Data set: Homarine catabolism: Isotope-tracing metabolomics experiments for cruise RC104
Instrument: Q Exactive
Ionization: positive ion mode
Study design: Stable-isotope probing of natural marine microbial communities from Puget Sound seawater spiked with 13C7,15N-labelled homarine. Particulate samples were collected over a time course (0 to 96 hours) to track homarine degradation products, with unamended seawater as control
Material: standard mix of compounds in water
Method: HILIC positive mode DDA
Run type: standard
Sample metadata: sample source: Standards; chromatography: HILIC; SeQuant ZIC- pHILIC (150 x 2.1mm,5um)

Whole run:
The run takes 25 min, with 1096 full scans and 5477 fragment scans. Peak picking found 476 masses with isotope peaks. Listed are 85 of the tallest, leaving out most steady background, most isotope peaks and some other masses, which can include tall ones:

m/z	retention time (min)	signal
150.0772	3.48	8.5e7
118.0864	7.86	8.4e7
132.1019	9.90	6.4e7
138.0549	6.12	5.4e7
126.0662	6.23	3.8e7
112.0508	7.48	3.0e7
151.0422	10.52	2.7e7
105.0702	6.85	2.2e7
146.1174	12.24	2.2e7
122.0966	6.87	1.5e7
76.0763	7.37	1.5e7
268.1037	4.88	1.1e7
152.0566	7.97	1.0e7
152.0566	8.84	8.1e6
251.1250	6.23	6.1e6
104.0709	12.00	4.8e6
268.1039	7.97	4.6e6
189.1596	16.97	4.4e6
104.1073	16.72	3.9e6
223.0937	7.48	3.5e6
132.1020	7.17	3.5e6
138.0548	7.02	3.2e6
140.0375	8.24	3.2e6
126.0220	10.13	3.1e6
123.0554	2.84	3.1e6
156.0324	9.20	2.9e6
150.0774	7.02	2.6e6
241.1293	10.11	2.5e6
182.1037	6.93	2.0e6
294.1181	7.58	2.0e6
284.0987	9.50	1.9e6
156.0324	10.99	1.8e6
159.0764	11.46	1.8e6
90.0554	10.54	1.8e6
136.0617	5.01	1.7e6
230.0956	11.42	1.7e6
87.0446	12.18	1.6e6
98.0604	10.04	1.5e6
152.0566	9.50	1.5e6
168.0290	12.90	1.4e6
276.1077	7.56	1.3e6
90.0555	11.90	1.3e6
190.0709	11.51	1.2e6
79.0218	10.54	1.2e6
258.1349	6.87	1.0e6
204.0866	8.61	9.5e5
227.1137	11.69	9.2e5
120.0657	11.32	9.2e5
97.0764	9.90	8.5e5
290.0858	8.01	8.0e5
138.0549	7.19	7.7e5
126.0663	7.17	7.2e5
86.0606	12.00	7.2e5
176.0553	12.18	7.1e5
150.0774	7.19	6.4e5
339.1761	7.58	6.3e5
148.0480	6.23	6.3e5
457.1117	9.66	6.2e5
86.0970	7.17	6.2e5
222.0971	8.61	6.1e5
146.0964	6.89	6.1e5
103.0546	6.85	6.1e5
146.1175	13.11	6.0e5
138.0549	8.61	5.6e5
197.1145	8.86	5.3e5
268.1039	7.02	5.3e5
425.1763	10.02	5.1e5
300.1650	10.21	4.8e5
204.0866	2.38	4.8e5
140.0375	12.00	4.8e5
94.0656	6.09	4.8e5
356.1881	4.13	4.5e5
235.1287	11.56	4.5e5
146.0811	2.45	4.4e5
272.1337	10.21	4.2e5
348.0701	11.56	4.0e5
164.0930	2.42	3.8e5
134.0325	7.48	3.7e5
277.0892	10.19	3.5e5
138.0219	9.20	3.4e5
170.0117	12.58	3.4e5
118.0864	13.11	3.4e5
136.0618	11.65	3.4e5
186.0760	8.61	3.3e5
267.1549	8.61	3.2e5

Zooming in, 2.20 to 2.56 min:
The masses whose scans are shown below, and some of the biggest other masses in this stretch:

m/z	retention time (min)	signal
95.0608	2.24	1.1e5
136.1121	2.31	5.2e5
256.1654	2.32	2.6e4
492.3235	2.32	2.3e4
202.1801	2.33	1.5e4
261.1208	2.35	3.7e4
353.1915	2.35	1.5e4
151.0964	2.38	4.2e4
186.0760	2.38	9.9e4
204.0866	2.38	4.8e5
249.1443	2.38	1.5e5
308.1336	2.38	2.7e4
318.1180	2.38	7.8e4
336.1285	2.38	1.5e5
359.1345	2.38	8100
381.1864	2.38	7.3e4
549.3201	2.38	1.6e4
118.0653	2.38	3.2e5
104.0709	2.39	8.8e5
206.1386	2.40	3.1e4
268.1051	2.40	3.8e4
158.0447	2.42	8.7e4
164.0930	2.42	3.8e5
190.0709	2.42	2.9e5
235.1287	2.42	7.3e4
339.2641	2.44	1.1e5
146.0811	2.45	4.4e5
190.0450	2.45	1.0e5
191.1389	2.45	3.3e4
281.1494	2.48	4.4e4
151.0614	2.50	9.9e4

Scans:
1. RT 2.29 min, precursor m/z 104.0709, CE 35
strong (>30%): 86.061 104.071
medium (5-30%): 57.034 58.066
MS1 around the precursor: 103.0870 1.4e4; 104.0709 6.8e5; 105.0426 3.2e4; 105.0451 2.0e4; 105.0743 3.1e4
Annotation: [M+H]+ of C4H9NO2, probably 3-aminoisobutanoic acid, CC(CN)C(=O)O.
Assigned peaks: 57.034: C3H5O+ (loss of CH5NO); 58.066: C3H8N+ (loss of CH2O2); 86.061: C4H8NO+ (loss of H2O); 104.071: C4H10NO2+ (precursor)
Chance of each structure for C4H9NO2 [M+H]+: 3-aminoisobutanoic acid, CC(CN)C(=O)O: 0.80; something else: 0.20

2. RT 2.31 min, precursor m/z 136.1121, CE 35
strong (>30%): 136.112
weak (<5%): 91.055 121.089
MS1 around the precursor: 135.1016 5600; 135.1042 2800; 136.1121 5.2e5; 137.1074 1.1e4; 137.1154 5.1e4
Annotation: Ion formula C9H14N+; adduct and structure open. This scan alone may not settle the call.
Assigned peaks: 91.055: C7H7+ (loss of C2H7N); 121.089: C8H11N+•; 136.112: C9H14N+ (precursor)

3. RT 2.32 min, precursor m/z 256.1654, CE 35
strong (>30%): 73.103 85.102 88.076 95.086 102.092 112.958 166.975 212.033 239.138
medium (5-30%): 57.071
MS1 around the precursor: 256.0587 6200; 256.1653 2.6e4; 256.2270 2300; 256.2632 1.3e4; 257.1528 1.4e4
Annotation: Ion formula probably C12H22N3O3+.
Assigned peaks: 57.071: C4H9+ (loss of C8H13N3O3); 85.102: C6H13+ (loss of C6H9N3O3); 88.076: C4H10NO+ (loss of C8H12N2O2); 95.086: C7H11+ (loss of C5H11N3O3); 102.092: C5H12NO+ (loss of C7H10N2O2)

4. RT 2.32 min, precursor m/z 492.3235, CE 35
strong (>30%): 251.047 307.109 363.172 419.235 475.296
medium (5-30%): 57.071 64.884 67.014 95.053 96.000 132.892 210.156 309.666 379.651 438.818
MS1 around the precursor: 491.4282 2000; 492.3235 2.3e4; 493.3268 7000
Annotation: Likely formula C28H43O4P ([M+NH4]+, ion C28H47NO4P+). Class: Organic phosphoric acids and derivatives.
Assigned peaks: 57.071: C4H9+; 251.047: C12H12O4P+; 363.172: C20H28O4P+ (loss of C8H19N); 419.235: C24H36O4P+ (loss of C4H11N)
Chance of each structure for C28H43O4P [M+NH4]+: bis(2,4-ditert-butylphenyl) hydrogen phosphate, CC(C)(C)c1ccc(OP(=O)(O)Oc2ccc(C(C)(C)C)cc2C(C)(C)C)c(C(C)(C)C)c1: 0.53; bis(2,6-ditert-butylphenyl) hydrogen phosphate, CC(C)(C)c1cccc(C(C)(C)C)c1OP(=O)(O)Oc1c(C(C)(C)C)cccc1C(C)(C)C: 0.04; bis(3,5-ditert-butylphenyl) hydrogen phosphate, CC(C)(C)c1cc(OP(=O)(O)Oc2cc(C(C)(C)C)cc(C(C)(C)C)c2)cc(C(C)(C)C)c1: 0.03; something else: 0.40

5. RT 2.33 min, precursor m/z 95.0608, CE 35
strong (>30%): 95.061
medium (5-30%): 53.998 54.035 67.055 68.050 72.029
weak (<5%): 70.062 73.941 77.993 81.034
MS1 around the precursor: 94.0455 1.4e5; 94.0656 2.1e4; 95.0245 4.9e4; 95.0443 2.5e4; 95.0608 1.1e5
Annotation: Mass differences fit HCN to 68.050. Fragments with one fitting formula: 68.050 C4H6N+.

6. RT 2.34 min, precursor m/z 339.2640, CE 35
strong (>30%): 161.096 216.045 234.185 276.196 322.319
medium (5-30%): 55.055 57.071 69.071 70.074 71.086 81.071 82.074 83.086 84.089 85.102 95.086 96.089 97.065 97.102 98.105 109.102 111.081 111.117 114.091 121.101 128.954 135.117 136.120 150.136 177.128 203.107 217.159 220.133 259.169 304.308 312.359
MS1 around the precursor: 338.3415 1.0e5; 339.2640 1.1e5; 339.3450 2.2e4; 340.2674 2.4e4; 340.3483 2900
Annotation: Fragments with one fitting formula: 135.117 C10H15+, 121.101 C9H13+, 114.091 C6H12NO+, 111.117 C8H15+, 111.081 C7H11O+, 109.102 C8H13+, 97.102 C7H13+, 97.065 C6H9O+, 95.086 C7H11+, 85.102 C6H13+, 83.086 C6H11+, 81.071 C6H9+, 71.086 C5H11+.

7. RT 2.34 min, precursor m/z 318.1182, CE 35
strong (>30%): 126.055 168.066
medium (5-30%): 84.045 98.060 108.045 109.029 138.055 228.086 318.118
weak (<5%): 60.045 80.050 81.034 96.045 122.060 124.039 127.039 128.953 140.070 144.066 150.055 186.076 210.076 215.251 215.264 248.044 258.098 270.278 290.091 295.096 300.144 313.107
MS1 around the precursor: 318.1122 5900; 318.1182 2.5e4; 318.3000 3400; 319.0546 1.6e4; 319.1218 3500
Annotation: Ion formula C13H20NO8+; adduct and structure open.
Assigned peaks: 84.045: C4H6NO+; 98.060: C5H8NO+; 108.045: C6H6NO+; 109.029: C6H5O2+; 126.055: C6H8NO2+ (loss of C7H12O6); 138.055: C7H8NO2+ (loss of C6H12O6); 168.066: C8H10NO3+ (loss of C5H10O5); 228.086: C10H14NO5+ (loss of C3H6O3); 318.118: C13H20NO8+ (precursor)

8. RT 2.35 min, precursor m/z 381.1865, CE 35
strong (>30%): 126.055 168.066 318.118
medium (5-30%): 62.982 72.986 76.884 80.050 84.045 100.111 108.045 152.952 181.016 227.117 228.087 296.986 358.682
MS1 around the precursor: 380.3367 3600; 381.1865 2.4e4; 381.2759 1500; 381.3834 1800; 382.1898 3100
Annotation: Fragments with one fitting formula: 168.066 C8H10NO3+, 126.055 C6H8NO2+, 108.045 C6H6NO+, 84.045 C4H6NO+. Commonly read as 84.045 (glutamate or glutamine fragment), though other structures fit.

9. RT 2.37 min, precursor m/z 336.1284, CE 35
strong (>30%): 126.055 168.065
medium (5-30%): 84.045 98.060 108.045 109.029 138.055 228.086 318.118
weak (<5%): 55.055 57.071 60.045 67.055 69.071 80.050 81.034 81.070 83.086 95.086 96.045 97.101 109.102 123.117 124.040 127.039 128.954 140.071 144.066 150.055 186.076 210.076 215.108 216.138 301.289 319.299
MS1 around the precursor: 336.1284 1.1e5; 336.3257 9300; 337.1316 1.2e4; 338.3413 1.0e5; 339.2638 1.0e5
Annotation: Likely formula C13H21NO9 ([M+H]+, ion C13H22NO9+). Class: Organooxygen compounds.
Assigned peaks: 84.045: C4H6NO+; 98.060: C5H8NO+; 108.045: C6H6NO+; 109.029: C6H5O2+; 126.055: C6H8NO2+; 138.055: C7H8NO2+ (loss of C6H14O7); 168.065: C8H10NO3+ (loss of C5H12O6); 228.086: C10H14NO5+ (loss of C3H8O4); 318.118: C13H20NO8+ (loss of H2O)

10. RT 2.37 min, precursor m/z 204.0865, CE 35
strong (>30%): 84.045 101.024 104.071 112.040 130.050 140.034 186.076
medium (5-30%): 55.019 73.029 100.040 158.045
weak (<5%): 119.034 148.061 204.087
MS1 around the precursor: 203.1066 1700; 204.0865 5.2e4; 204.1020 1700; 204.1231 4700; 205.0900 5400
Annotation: Tentatively 4-[(2-ethoxy-2-oxoethyl)amino]-4-oxobutanoic acid, CCOC(=O)CNC(=O)CCC(=O)O or a related isomer (C8H13NO5, [M+H]+). Class: Carboxylic acids and derivatives.
Assigned peaks: 55.019: C3H3O+ (loss of C5H11NO4); 73.029: C3H5O2+ (loss of C5H9NO3); 84.045: C4H6NO+ (loss of C4H8O4); 100.040: C4H6NO2+ (loss of C4H8O3); 101.024: C4H5O3+ (loss of C4H9NO2); 104.071: C4H10NO2+ (loss of C4H4O3); 112.040: C5H6NO2+ (loss of C3H8O3); 130.050: C5H8NO3+ (loss of C3H6O2); 140.034: C6H6NO3+; 158.045: C6H8NO4+ (loss of C2H6O); 186.076: C8H12NO4+ (loss of H2O); 204.087: C8H14NO5+ (precursor)
Chance of each structure for C8H13NO5 [M+H]+: 4-[(2-ethoxy-2-oxoethyl)amino]-4-oxobutanoic acid, CCOC(=O)CNC(=O)CCC(=O)O: 0.33; something else: 0.67

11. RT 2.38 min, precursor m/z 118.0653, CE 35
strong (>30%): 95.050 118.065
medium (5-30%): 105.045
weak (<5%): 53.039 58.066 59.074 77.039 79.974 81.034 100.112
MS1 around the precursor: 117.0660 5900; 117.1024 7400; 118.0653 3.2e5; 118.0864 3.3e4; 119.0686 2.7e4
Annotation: Ion formula probably C8H8N+.

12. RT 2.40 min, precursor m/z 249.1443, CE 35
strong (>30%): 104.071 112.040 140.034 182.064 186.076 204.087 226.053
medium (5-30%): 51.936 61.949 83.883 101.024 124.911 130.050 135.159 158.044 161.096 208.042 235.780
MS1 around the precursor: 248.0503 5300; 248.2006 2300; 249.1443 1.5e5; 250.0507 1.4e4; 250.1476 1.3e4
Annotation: Mass differences fit C2H7N to 204.087. Fragments with one fitting formula: 130.050 C5H8NO3+, 104.071 C4H10NO2+, 101.024 C4H5O3+.

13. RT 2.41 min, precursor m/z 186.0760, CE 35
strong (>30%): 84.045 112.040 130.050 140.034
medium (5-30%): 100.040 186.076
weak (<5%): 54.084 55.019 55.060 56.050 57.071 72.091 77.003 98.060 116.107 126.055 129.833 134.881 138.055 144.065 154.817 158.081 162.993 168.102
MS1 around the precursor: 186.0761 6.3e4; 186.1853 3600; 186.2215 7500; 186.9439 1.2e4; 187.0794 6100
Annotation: Appears at about the same time as scan 10, and the two masses fit one molecule, C8H13NO5, as [M+H]+ there and [M+H-H2O]+ here. That would make the ion C8H12NO4+.
Assigned peaks: 84.045: C4H6NO+ (loss of C4H6O3); 100.040: C4H6NO2+ (loss of C4H6O2); 112.040: C5H6NO2+ (loss of C3H6O2); 130.050: C5H8NO3+ (loss of C3H4O); 140.034: C6H6NO3+ (loss of C2H6O); 186.076: C8H12NO4+ (precursor)

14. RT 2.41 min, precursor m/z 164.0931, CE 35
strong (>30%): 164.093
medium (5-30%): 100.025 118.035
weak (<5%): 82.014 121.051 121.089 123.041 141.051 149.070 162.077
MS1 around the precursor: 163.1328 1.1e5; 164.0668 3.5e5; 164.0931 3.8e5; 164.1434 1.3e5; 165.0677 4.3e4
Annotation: Ion formula C7H10N5+; adduct and structure open. The spectrum may be mixed.

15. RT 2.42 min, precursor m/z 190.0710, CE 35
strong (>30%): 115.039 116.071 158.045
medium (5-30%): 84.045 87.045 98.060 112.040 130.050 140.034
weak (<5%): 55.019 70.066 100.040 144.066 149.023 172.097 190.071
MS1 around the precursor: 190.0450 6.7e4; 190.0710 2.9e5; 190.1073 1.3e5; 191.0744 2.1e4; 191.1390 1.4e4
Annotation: Likely formula C7H11NO5 ([M+H]+, ion C7H12NO5+). Class: Carboxylic acids and derivatives.
Assigned peaks: 55.019: C3H3O+ (loss of C4H9NO4); 84.045: C4H6NO+ (loss of C3H6O4); 87.045: C4H7O2+ (loss of C3H5NO3); 98.060: C5H8NO+ (loss of C2H4O4); 112.040: C5H6NO2+ (loss of C2H6O3); 115.039: C5H7O3+ (loss of C2H5NO2); 116.071: C5H10NO2+ (loss of C2H2O3); 130.050: C5H8NO3+ (loss of C2H4O2); 140.034: C6H6NO3+; 158.045: C6H8NO4+ (loss of CH4O); 190.071: C7H12NO5+ (precursor)

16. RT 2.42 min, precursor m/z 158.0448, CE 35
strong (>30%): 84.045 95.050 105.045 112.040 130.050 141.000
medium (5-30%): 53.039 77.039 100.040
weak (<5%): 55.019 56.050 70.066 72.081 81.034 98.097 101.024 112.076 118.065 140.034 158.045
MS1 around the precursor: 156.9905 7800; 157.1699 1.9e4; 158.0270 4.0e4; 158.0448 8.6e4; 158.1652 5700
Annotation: Ion formula C6H8NO4+; adduct and structure open.

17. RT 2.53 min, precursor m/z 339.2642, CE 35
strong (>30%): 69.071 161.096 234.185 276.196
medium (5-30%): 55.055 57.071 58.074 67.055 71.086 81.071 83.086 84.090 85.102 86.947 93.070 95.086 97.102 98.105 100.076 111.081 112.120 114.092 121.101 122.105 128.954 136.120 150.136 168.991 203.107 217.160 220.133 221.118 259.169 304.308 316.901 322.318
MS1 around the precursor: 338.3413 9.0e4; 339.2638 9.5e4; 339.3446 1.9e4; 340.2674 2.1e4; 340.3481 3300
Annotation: Fragments with one fitting formula: 161.096 C11H13O+, 121.101 C9H13+, 114.092 C6H12NO+, 111.081 C7H11O+, 100.076 C5H10NO+, 97.102 C7H13+, 95.086 C7H11+, 93.070 C7H9+, 85.102 C6H13+, 83.086 C6H11+.

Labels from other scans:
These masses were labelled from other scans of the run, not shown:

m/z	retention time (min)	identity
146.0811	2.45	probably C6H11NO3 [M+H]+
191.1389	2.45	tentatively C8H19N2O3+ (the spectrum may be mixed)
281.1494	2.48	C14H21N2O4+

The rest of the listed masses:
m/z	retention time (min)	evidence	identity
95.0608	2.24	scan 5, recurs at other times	unknown (perhaps background, or a peak's tail)
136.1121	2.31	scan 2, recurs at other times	probably C9H14N+ (perhaps background, or a peak's tail)
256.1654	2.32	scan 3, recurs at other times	tentatively C12H22N3O3+ (perhaps background, or a peak's tail)
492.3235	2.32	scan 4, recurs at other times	probably C28H43O4P [M+NH4]+ (perhaps background, or a peak's tail)
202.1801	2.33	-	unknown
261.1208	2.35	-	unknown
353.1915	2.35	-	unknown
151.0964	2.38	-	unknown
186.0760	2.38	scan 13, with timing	probably [M+H-H2O]+ of the molecule that gives 204.0866 (C8H13NO5)
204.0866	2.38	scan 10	tentatively 4-[(2-ethoxy-2-oxoethyl)amino]-4-oxobutanoic acid or an isomer, C8H13NO5 [M+H]+
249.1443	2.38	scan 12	unknown
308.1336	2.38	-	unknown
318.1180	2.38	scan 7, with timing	probably [M+H-H2O]+ of the molecule that gives 336.1285 (C13H21NO9)
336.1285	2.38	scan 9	probably C13H21NO9 [M+H]+
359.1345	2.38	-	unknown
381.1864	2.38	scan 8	unknown
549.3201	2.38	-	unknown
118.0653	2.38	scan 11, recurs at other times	tentatively C8H8N+ (perhaps background, or a peak's tail)
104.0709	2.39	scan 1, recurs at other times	likely 3-aminoisobutanoic acid, C4H9NO2 [M+H]+ (perhaps background, or a peak's tail)
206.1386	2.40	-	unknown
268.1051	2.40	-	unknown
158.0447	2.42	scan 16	probably C6H8NO4+
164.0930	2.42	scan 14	probably C7H10N5+ (the spectrum may be mixed)
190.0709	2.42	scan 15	probably C7H11NO5 [M+H]+
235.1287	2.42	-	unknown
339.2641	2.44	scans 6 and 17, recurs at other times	unknown (perhaps background, or a peak's tail)
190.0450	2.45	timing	probably [M+2Na-H]+ of the molecule that gives 146.0811 (C6H11NO3)
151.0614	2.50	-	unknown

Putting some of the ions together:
- At 2.38 min, 2 masses probably come from one molecule, tentatively 4-[(2-ethoxy-2-oxoethyl)amino]-4-oxobutanoic acid or an isomer (C8H13NO5): 204.0866 [M+H]+ and 186.0760 [M+H-H2O]+.
- At 2.38 min, 2 masses probably come from one molecule, C13H21NO9: 336.1285 [M+H]+ and 318.1180 [M+H-H2O]+.
- At 2.45 min, 2 masses probably come from one molecule, C6H11NO3: 146.0811 [M+H]+ and 190.0450 [M+2Na-H]+.